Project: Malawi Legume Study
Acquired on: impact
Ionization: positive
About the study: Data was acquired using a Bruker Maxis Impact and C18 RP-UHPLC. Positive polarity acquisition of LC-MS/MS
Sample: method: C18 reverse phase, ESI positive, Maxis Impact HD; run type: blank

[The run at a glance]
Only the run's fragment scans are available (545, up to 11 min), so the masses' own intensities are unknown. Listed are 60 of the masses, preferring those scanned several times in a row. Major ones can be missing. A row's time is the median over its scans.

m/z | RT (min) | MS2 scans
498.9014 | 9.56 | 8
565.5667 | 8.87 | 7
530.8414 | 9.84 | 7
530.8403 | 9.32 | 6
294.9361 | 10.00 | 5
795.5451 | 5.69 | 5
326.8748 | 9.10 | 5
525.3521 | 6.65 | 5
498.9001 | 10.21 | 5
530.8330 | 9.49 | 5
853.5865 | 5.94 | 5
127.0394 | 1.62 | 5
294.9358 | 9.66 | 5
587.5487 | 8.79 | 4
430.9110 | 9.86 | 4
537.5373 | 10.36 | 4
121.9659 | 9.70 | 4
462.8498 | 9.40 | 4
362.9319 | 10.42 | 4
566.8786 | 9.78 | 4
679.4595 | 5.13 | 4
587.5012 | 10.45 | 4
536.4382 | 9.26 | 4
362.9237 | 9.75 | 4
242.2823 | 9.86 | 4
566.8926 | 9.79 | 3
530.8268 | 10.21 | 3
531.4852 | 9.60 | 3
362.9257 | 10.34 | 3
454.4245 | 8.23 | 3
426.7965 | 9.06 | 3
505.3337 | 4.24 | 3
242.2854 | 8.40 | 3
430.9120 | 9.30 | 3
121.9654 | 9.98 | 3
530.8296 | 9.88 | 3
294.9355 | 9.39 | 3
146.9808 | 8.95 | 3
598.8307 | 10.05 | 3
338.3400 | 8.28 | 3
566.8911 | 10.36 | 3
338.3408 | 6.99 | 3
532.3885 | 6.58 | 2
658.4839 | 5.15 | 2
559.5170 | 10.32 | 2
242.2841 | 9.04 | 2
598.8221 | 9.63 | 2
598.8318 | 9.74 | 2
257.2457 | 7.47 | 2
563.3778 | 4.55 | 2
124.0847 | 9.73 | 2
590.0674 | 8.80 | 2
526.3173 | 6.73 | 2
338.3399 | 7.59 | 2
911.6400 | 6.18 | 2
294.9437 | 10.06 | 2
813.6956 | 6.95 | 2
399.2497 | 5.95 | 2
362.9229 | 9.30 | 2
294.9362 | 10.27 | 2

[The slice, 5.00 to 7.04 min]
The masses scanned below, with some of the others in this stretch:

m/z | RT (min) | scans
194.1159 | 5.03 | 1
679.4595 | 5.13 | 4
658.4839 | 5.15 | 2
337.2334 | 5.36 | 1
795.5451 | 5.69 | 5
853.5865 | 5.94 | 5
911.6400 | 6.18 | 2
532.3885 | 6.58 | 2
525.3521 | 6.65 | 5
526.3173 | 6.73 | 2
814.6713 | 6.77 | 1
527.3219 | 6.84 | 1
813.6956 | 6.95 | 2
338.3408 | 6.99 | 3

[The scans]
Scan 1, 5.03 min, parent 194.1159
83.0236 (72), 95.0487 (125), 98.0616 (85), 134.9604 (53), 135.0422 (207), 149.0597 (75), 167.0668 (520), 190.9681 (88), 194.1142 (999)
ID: Neutral losses: C3H9N to 135.0422.

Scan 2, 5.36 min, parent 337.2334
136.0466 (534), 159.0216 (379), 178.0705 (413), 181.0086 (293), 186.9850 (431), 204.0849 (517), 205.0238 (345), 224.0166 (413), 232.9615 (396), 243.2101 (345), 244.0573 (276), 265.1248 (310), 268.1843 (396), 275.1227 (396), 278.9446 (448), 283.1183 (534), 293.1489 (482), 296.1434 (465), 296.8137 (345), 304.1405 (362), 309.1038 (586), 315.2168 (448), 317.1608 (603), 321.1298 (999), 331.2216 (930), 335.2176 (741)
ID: Ion formula probably C18H34NaO4+. Another ion of the same compound would help confirm this.

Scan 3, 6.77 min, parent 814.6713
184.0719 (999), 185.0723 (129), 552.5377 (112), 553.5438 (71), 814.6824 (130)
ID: Ion formula probably C47H93NO7P+. (p = 0.75). Likely class: Glycerophospholipids.
Peak assignments: m/z 552.5377 C35H70NO3+ | m/z 184.0719 C5H15NO4P+

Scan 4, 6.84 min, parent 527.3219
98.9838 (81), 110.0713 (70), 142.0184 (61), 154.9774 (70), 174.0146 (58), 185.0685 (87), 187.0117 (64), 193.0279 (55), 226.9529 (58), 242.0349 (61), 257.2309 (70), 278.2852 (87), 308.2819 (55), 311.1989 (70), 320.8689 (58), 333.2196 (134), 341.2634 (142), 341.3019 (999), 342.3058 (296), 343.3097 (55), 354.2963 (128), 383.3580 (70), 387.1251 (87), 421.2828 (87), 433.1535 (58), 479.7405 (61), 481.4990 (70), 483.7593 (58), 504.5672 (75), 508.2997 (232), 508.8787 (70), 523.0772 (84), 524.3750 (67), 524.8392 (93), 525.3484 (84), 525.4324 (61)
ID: Ion formula probably C24H49NO9P+. What was isolated is the M+1 isotope of that ion.

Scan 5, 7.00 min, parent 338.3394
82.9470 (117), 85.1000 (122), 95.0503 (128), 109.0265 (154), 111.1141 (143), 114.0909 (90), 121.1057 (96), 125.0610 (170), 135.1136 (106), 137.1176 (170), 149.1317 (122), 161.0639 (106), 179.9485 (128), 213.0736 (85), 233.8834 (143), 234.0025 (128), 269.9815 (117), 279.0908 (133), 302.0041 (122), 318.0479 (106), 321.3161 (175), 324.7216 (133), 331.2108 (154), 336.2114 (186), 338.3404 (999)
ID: Ion formula probably C22H44NO+. This scan alone may not settle the call.

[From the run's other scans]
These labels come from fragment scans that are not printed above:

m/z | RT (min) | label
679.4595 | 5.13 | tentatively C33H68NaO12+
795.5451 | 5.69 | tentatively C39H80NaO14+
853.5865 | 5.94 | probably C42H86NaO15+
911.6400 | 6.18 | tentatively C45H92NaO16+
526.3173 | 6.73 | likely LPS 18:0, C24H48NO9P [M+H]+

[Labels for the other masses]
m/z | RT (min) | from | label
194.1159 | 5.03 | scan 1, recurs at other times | not assigned (perhaps background, or a peak's tail)
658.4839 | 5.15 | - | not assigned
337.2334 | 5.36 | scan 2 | tentatively C18H34NaO4+
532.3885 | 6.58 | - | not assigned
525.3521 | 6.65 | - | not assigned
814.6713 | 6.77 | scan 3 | tentatively C47H93NO7P+
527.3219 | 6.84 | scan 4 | perhaps an isotope peak of C24H49NO9P+
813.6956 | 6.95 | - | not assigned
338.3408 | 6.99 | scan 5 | tentatively C22H44NO+